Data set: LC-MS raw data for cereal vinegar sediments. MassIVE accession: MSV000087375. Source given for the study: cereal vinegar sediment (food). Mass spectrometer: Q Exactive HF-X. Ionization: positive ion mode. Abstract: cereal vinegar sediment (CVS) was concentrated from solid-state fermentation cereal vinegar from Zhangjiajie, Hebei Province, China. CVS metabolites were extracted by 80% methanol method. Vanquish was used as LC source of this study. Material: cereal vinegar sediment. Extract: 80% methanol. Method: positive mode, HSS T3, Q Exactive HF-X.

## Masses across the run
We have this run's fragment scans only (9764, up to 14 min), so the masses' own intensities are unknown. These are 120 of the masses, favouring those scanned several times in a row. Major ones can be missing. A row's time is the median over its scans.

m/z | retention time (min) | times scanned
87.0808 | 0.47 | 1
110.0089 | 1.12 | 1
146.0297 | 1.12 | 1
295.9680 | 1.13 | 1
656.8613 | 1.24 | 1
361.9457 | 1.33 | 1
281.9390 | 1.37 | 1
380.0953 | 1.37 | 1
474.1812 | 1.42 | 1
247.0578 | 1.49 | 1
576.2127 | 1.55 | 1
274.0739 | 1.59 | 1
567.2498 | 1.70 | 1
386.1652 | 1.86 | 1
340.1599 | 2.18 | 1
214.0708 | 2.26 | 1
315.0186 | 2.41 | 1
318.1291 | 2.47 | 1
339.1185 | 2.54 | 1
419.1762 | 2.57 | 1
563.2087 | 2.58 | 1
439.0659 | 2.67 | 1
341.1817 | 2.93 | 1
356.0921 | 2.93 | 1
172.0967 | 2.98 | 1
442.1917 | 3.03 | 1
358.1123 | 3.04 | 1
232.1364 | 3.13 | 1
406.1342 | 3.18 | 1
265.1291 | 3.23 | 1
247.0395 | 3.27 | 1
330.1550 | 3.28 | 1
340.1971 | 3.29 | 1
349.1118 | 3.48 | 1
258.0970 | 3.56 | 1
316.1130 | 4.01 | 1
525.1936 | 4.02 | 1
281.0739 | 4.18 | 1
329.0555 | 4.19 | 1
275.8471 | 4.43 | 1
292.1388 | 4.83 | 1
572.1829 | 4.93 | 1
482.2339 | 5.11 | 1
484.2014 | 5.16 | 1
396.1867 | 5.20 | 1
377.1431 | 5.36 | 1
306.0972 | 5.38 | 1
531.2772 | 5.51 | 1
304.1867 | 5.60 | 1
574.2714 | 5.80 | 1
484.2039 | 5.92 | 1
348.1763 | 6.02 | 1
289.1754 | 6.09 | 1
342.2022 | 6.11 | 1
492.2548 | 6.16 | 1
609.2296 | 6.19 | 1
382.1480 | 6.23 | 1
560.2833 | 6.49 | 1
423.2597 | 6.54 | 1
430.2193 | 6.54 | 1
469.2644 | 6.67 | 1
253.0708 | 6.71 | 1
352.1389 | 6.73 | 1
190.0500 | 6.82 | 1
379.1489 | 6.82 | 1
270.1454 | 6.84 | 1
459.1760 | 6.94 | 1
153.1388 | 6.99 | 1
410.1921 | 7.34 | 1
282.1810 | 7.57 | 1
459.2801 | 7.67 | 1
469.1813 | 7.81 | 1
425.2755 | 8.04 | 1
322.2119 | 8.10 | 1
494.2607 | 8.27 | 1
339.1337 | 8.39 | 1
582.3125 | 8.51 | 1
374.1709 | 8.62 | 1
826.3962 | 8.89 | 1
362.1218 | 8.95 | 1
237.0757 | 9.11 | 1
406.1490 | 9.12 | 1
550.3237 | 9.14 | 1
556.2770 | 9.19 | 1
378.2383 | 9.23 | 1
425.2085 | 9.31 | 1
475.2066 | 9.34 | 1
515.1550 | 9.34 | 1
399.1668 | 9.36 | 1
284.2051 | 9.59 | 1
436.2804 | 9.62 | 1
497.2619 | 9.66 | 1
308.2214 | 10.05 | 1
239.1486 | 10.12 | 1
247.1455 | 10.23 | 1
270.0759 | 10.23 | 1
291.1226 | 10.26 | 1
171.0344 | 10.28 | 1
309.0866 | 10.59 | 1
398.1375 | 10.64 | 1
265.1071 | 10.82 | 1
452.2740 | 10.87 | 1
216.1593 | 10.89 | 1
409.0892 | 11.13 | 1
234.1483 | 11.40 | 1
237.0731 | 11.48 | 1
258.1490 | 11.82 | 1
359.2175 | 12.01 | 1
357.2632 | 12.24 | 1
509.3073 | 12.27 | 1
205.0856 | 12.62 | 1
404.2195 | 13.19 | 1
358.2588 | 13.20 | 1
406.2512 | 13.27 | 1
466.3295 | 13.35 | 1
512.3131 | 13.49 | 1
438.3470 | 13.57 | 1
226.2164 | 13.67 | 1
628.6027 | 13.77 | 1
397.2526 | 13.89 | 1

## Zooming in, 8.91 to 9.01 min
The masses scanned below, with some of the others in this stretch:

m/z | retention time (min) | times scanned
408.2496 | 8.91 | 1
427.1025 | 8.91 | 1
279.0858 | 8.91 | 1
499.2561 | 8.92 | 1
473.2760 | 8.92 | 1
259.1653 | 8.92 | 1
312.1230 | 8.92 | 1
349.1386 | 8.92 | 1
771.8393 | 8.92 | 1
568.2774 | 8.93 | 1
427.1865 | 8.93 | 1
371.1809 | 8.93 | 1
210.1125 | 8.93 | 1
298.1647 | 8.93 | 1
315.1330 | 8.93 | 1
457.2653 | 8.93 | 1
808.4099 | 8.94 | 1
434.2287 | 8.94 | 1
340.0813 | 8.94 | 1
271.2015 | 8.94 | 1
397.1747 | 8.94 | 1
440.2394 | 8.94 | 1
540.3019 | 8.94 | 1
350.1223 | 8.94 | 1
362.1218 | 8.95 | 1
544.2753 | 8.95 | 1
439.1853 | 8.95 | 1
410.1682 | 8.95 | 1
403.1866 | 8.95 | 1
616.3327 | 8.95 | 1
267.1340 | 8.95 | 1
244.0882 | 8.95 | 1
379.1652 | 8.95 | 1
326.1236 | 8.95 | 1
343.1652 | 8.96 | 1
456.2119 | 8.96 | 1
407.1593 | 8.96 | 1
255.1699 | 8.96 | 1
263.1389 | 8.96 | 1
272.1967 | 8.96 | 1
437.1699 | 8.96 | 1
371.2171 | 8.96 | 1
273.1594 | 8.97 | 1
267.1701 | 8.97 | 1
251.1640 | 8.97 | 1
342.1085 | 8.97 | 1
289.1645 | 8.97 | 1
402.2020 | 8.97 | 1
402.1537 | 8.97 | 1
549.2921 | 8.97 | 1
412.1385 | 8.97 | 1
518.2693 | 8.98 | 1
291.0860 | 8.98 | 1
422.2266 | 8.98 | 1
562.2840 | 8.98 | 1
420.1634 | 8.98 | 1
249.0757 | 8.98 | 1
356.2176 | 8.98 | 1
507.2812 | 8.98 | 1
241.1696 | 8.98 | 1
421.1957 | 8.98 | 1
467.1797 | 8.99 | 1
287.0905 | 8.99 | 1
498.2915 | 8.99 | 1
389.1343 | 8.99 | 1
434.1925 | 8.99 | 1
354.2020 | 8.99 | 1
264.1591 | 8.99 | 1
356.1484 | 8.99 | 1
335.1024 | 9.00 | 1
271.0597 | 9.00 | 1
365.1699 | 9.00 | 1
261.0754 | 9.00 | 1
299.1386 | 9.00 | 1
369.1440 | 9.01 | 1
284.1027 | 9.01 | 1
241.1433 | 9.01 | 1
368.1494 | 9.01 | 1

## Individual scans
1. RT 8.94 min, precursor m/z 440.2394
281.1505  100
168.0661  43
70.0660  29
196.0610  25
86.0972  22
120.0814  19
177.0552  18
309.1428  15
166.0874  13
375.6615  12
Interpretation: The ion is C21H34N3O7+. This ion alone may not settle the call.
Annotated peaks: m/z 70.0660 C4H8N+ | m/z 86.0972 C5H12N+ | m/z 120.0814 C8H10N+ | m/z 166.0874 C9H12NO2+ | m/z 168.0661 C8H10NO3+ | m/z 177.0552 C10H9O3+ | m/z 196.0610 C9H10NO4+ | m/z 281.1505 C14H21N2O4+

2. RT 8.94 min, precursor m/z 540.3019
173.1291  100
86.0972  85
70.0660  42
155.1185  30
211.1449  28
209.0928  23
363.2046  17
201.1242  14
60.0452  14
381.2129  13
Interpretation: Likely formula C25H41N5O8 ([M+H]+, ion C25H42N5O8+).
Annotated peaks: m/z 60.0452 C2H6NO+ | m/z 70.0660 C4H8N+ | m/z 86.0972 C5H12N+ | m/z 155.1185 C8H15N2O+ | m/z 173.1291 C8H17N2O2+ | m/z 201.1242 C9H17N2O3+ | m/z 209.0928 C10H13N2O3+ | m/z 211.1449 C11H19N2O2+ | m/z 363.2046 C18H27N4O4+

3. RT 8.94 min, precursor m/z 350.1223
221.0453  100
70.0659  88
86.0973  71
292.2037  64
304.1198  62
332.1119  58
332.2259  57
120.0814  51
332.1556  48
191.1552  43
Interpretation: Best ion formula, uncertain: C17H20NO7+. A better scan would help confirm this.
Annotated peaks: m/z 70.0659 C4H8N+ | m/z 86.0973 C5H12N+ | m/z 120.0814 C8H10N+ | m/z 221.0453 C11H9O5+ | m/z 304.1198 C16H18NO5+ loss of CH2O2

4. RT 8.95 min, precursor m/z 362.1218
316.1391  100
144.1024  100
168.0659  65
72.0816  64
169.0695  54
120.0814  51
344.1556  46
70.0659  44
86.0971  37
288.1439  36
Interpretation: Fragments with one fitting formula: 168.0659 C8H10NO3+, 144.1024 C7H14NO2+, 120.0814 C8H10N+, 86.0971 C5H12N+, 72.0816 C4H10N+, 70.0659 C4H8N+. No confident formula. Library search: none.

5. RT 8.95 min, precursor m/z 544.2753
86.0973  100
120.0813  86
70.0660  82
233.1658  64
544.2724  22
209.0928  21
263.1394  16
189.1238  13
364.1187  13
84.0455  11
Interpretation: Fragments with one fitting formula: 120.0813 C8H10N+, 86.0973 C5H12N+, 70.0660 C4H8N+. No confident formula. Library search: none.

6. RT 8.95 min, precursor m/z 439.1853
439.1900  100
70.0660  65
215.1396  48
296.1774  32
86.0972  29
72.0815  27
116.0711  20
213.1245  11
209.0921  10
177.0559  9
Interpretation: Candidate ion formulas, none certain: C24H27N2O6+, score 0.76. The first would be C24H26N2O6 as [M+H]+. Assuming C24H27N2O6+: fragments: 215.1396 C10H19N2O3+, 213.1245 C10H17N2O3+, 209.0921 C10H13N2O3+, 177.0559 C10H9O3+, 116.0711 C5H10NO2+, 86.0972 C5H12N+, 72.0815 C4H10N+, 70.0660 C4H8N+. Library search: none.

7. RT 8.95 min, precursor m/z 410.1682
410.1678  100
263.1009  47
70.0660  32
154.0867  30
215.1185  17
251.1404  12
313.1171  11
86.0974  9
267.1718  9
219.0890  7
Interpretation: Fragments with one fitting formula: 154.0867 C8H12NO2+, 86.0974 C5H12N+, 70.0660 C4H8N+. No confident formula. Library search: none.

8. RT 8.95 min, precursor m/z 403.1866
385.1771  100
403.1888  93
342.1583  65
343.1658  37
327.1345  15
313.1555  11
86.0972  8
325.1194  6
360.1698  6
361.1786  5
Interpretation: Likely formula C21H26N2O6 ([M+H]+, ion C21H27N2O6+).
Annotated peaks: m/z 86.0972 C5H12N+ | m/z 313.1555 C18H21N2O3+ loss of C3H6O3 | m/z 325.1194 C18H17N2O4+ | m/z 327.1345 C18H19N2O4+ loss of C3H8O2 | m/z 342.1583 C19H22N2O4+• | m/z 343.1658 C19H23N2O4+ loss of C2H4O2 | m/z 361.1786 C19H25N2O5+ loss of C2H2O | m/z 385.1771 C21H25N2O5+ loss of H2O | m/z 403.1888 C21H27N2O6+ (precursor)

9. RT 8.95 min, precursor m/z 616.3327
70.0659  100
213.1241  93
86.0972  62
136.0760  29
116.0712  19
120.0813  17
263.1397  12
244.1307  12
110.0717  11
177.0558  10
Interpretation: Fragments with one fitting formula: 136.0760 C8H10NO+, 120.0813 C8H10N+, 116.0712 C5H10NO2+, 110.0717 C5H8N3+, 86.0972 C5H12N+, 70.0659 C4H8N+. No confident formula. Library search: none.

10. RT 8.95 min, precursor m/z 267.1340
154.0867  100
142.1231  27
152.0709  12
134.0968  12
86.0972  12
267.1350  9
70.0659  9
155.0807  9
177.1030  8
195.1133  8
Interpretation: The ion is C13H19N2O4+.
Annotated peaks: m/z 70.0659 C4H8N+ | m/z 86.0972 C5H12N+ | m/z 134.0968 C9H12N+ | m/z 142.1231 C8H16NO+ | m/z 152.0709 C8H10NO2+ | m/z 154.0867 C8H12NO2+ | m/z 177.1030 C10H13N2O+ loss of C3H6O3 | m/z 195.1133 C10H15N2O2+ loss of C3H4O2 | m/z 267.1350 C13H19N2O4+ (precursor)

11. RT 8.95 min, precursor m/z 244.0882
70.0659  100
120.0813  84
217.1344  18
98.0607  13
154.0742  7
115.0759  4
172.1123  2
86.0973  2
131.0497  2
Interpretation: Candidate ion formulas, none certain: C15H15ClN+, score 0.70. Assuming C15H15ClN+: fragment formulas: 120.0813 C8H10N+, 70.0659 C4H8N+. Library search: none.

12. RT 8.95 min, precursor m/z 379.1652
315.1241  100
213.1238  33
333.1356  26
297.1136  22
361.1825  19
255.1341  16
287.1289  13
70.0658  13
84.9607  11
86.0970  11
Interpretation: Fragments with one fitting formula: 86.0970 C5H12N+, 70.0658 C4H8N+. No confident formula. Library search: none.

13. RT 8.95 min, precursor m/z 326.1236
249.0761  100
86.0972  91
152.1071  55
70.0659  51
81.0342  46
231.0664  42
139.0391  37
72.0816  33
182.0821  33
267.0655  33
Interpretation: Best ion formula, uncertain: C15H20NO7+. This ion alone may not settle the call.
Annotated peaks: m/z 70.0659 C4H8N+ | m/z 72.0816 C4H10N+ | m/z 81.0342 C5H5O+ | m/z 86.0972 C5H12N+ | m/z 139.0391 C7H7O3+ | m/z 152.1071 C9H14NO+ | m/z 182.0821 C9H12NO3+ | m/z 231.0664 C13H11O4+ | m/z 249.0761 C13H13O5+ loss of C2H7NO2

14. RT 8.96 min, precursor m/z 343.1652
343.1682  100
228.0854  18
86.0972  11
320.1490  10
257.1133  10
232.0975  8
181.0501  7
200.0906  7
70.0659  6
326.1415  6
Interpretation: Best ion formula, uncertain: C19H23N2O4+.
Annotated peaks: m/z 70.0659 C4H8N+ | m/z 86.0972 C5H12N+ | m/z 181.0501 C9H9O4+ | m/z 232.0975 C13H14NO3+ | m/z 343.1682 C19H23N2O4+ (precursor)

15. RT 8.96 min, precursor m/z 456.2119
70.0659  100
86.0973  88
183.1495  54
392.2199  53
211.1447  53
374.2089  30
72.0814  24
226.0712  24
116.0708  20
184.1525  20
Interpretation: Fragments with one fitting formula: 116.0708 C5H10NO2+, 86.0973 C5H12N+, 72.0814 C4H10N+, 70.0659 C4H8N+. No confident formula. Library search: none.

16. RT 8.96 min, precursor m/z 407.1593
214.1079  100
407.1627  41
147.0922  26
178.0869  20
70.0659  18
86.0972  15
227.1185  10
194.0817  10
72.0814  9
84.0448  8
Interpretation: Fragments with one fitting formula: 147.0922 C9H11N2+, 86.0972 C5H12N+, 84.0448 C4H6NO+, 72.0814 C4H10N+, 70.0659 C4H8N+. Candidate ion formulas, none certain: C23H23N2O5+, score 0.38; C15H27N4O7S+, score 0.27. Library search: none.

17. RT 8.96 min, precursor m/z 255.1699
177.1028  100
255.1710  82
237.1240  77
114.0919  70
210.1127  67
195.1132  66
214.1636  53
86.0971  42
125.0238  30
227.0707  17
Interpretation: Mass differences fit C2H7N to 210.1127. Fragments with one fitting formula: 125.0238 C6H5O3+, 114.0919 C6H12NO+, 86.0971 C5H12N+. No confident formula. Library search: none.

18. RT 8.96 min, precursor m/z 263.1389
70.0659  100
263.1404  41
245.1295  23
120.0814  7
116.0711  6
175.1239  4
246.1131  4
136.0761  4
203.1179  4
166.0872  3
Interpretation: The ion is C14H19N2O3+. Class: Carboxylic acids and derivatives.
Annotated peaks: m/z 70.0659 C4H8N+ | m/z 116.0711 C5H10NO2+ | m/z 120.0814 C8H10N+ | m/z 175.1239 C11H15N2+ loss of C3H4O3 | m/z 245.1295 C14H17N2O2+ loss of H2O | m/z 246.1131 C14H16NO3+ loss of NH3 | m/z 263.1404 C14H19N2O3+ (precursor)

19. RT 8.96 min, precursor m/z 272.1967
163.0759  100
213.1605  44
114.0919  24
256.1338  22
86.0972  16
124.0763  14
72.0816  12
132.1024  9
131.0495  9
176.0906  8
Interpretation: Fragments with one fitting formula: 132.1024 C6H14NO2+, 124.0763 C7H10NO+, 114.0919 C6H12NO+, 86.0972 C5H12N+, 72.0816 C4H10N+. Candidate ion formulas, none certain: C13H26N3O3+, score 0.09. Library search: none.

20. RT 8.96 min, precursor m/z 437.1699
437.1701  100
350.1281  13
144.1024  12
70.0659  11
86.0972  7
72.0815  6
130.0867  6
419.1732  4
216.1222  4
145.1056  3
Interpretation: Fragments with one fitting formula: 144.1024 C7H14NO2+, 130.0867 C6H12NO2+, 86.0972 C5H12N+, 72.0815 C4H10N+, 70.0659 C4H8N+. Candidate ion formulas, none certain: C16H29N4O8S+, score 0.19. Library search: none.

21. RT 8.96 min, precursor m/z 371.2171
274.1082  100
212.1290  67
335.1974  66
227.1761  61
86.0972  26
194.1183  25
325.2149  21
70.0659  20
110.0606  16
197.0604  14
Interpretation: Mass differences fit 2 H2O to 335.1974. Fragments with one fitting formula: 110.0606 C6H8NO+, 86.0972 C5H12N+, 70.0659 C4H8N+. No confident formula. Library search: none.

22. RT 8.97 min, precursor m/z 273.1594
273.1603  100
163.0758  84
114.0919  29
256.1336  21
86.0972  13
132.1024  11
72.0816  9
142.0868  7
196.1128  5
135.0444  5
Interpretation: Likely formula C16H20N2O2 ([M+H]+, ion C16H21N2O2+).
Annotated peaks: m/z 72.0816 C4H10N+ | m/z 86.0972 C5H12N+ | m/z 114.0919 C6H12NO+ | m/z 132.1024 C6H14NO2+ | m/z 135.0444 C8H7O2+ | m/z 142.0868 C7H12NO2+ | m/z 163.0758 C10H11O2+ | m/z 196.1128 C14H14N+ loss of C2H7NO2 | m/z 256.1336 C16H18NO2+ loss of NH3 | m/z 273.1603 C16H21N2O2+ (precursor)

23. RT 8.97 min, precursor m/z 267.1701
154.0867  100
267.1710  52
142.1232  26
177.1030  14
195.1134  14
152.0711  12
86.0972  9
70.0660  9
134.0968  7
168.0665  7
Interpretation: The ion is C14H23N2O3+.
Annotated peaks: m/z 70.0660 C4H8N+ | m/z 86.0972 C5H12N+ | m/z 134.0968 C9H12N+ | m/z 142.1232 C8H16NO+ | m/z 152.0711 C8H10NO2+ | m/z 154.0867 C8H12NO2+ | m/z 168.0665 C8H10NO3+ loss of C6H13N | m/z 177.1030 C10H13N2O+ loss of C4H10O2 | m/z 195.1134 C10H15N2O2+ loss of C4H8O | m/z 267.1710 C14H23N2O3+ (precursor)

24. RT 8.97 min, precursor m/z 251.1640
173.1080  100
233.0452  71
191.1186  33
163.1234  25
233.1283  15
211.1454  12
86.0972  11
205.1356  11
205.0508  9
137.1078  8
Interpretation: Fragments with one fitting formula: 86.0972 C5H12N+. No confident formula. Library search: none.

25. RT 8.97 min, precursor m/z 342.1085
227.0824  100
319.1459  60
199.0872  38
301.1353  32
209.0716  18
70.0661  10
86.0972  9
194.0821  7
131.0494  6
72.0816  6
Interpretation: Fragments with one fitting formula: 86.0972 C5H12N+, 72.0816 C4H10N+. No confident formula. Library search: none.

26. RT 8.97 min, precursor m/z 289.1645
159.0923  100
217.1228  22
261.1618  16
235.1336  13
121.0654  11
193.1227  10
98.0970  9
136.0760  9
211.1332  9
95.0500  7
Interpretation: Mass differences fit 3 H2O to 235.1336. Fragments with one fitting formula: 136.0760 C8H10NO+, 121.0654 C8H9O+, 98.0970 C6H12N+, 95.0500 C6H7O+. No confident formula. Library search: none.

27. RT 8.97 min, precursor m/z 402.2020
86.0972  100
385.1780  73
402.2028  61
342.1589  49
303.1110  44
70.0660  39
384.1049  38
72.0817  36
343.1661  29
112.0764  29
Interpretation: Best ion formula, uncertain: C21H28N3O5+.
Annotated peaks: m/z 70.0660 C4H8N+ | m/z 72.0817 C4H10N+ | m/z 86.0972 C5H12N+ | m/z 112.0764 C6H10NO+ | m/z 303.1110 C16H17NO5+• | m/z 342.1589 C19H22N2O4+• | m/z 343.1661 C19H23N2O4+ loss of C2H5NO | m/z 385.1780 C21H25N2O5+ loss of NH3 | m/z 402.2028 C21H28N3O5+ (precursor)

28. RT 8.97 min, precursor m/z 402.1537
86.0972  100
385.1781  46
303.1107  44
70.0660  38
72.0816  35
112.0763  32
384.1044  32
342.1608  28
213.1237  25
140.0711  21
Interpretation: Fragments with one fitting formula: 140.0711 C7H10NO2+, 112.0763 C6H10NO+, 86.0972 C5H12N+, 72.0816 C4H10N+, 70.0660 C4H8N+. No confident formula. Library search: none.

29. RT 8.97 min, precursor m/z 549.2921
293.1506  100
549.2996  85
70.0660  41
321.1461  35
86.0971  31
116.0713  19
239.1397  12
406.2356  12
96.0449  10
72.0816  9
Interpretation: Fragments with one fitting formula: 116.0713 C5H10NO2+, 96.0449 C5H6NO+, 86.0971 C5H12N+, 72.0816 C4H10N+, 70.0660 C4H8N+. No confident formula. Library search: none.

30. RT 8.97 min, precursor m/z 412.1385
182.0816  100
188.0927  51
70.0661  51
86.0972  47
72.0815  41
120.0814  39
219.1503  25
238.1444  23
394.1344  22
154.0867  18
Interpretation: Fragments with one fitting formula: 154.0867 C8H12NO2+, 120.0814 C8H10N+, 86.0972 C5H12N+, 72.0815 C4H10N+. No confident formula. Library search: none.

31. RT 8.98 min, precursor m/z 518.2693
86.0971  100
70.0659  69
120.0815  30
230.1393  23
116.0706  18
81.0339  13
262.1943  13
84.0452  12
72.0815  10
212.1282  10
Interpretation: Fragments with one fitting formula: 120.0815 C8H10N+, 116.0706 C5H10NO2+, 86.0971 C5H12N+, 84.0452 C4H6NO+, 81.0339 C5H5O+, 72.0815 C4H10N+, 70.0659 C4H8N+. No confident formula. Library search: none.

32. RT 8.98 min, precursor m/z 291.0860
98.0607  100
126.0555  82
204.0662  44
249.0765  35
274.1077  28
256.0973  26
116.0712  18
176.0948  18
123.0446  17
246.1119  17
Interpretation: Mass differences fit C2H2O to 249.0765. Fragments with one fitting formula: 126.0555 C6H8NO2+, 123.0446 C7H7O2+, 116.0712 C5H10NO2+, 98.0607 C5H8NO+. No confident formula. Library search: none.

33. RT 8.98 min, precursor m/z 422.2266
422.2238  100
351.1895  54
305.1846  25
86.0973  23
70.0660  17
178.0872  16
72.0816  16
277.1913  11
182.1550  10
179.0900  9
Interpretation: Fragments with one fitting formula: 86.0973 C5H12N+, 72.0816 C4H10N+, 70.0660 C4H8N+. No confident formula. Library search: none.

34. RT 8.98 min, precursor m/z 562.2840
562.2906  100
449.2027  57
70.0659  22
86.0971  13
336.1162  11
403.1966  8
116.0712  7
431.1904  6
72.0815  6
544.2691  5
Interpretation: Elutes with scan 2, and together they fit one molecule, C25H41N5O8, as [M+H]+ there and [M+Na]+ here. That would make the ion C25H41N5NaO8+.
Annotated peaks: m/z 70.0659 C4H8N+ | m/z 72.0815 C4H10N+ | m/z 86.0971 C5H12N+ | m/z 116.0712 C5H10NO2+ | m/z 336.1162 C10H18N5O8+ | m/z 403.1966 C18H28N4NaO5+ | m/z 449.2027 C19H30N4NaO7+ | m/z 562.2906 C25H41N5NaO8+ (precursor)

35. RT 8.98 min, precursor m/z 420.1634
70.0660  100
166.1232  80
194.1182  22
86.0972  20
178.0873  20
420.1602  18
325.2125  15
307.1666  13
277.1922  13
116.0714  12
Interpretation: Fragments with one fitting formula: 166.1232 C10H16NO+, 116.0714 C5H10NO2+, 86.0972 C5H12N+, 70.0660 C4H8N+. No confident formula. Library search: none.

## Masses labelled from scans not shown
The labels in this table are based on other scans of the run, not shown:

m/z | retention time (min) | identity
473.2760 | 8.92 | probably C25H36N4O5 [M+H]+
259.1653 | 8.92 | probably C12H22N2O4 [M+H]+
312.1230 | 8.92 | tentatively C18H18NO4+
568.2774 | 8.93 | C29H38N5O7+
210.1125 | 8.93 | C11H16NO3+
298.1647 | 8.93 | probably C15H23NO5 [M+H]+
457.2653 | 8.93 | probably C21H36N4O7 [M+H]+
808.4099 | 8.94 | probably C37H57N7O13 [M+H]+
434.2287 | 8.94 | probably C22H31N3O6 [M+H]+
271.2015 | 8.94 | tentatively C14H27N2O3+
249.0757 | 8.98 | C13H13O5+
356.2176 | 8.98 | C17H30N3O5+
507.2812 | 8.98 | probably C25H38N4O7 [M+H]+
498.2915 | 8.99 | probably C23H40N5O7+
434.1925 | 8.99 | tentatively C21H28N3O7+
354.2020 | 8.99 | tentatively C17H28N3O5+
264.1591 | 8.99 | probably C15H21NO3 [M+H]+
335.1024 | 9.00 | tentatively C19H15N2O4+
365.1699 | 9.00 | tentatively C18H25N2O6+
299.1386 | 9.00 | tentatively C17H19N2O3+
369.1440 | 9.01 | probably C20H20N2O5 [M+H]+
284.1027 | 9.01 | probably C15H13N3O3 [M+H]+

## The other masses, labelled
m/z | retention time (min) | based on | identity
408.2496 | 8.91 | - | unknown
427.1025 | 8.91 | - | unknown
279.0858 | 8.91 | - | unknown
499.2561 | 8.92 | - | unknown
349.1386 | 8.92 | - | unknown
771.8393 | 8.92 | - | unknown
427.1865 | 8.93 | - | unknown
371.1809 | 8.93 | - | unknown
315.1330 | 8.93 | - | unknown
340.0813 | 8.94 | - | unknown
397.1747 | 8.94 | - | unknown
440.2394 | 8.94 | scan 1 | probably C21H34N3O7+
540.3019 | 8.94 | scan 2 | probably C25H41N5O8 [M+H]+
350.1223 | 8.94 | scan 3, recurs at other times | tentatively C17H20NO7+ (perhaps background, or a peak's tail)
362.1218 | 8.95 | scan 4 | unknown
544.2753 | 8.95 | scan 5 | unknown
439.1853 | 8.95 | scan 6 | unknown
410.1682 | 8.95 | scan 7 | unknown
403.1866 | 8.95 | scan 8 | probably C21H26N2O6 [M+H]+
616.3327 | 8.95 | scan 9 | unknown
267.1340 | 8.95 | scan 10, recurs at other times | C13H19N2O4+ (perhaps background, or a peak's tail)
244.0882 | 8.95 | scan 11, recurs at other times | unknown (perhaps background, or a peak's tail)
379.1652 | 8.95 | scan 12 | unknown
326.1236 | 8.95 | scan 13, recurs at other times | tentatively C15H20NO7+ (perhaps background, or a peak's tail)
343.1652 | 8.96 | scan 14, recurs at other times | tentatively C19H23N2O4+ (perhaps background, or a peak's tail)
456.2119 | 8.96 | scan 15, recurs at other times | unknown (perhaps background, or a peak's tail)
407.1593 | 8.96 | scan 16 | unknown
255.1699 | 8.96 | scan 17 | unknown
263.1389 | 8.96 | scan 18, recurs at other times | C14H19N2O3+ (perhaps background, or a peak's tail)
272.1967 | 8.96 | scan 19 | unknown
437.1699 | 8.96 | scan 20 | unknown
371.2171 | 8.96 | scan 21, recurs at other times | unknown (perhaps background, or a peak's tail)
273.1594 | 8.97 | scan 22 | probably C16H20N2O2 [M+H]+
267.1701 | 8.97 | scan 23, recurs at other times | C14H23N2O3+ (perhaps background, or a peak's tail)
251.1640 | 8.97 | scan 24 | unknown
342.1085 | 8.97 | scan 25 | unknown
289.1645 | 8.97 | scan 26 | unknown
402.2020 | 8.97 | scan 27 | tentatively C21H28N3O5+
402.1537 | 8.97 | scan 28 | unknown
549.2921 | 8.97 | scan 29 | unknown
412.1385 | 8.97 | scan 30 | unknown
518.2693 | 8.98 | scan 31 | unknown
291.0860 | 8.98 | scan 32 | unknown
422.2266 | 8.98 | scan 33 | unknown
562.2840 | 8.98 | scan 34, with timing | probably [M+Na]+ of the molecule that gives 540.3019 (C25H41N5O8)
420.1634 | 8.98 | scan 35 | unknown
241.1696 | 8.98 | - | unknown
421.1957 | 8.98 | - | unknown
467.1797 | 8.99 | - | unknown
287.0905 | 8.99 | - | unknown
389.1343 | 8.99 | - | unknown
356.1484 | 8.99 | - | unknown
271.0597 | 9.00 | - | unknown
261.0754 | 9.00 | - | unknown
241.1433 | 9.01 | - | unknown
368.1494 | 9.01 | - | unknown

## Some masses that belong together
- At 8.94 min, 2 masses probably come from one molecule, C25H41N5O8: 540.3019 [M+H]+ and 562.2840 [M+Na]+.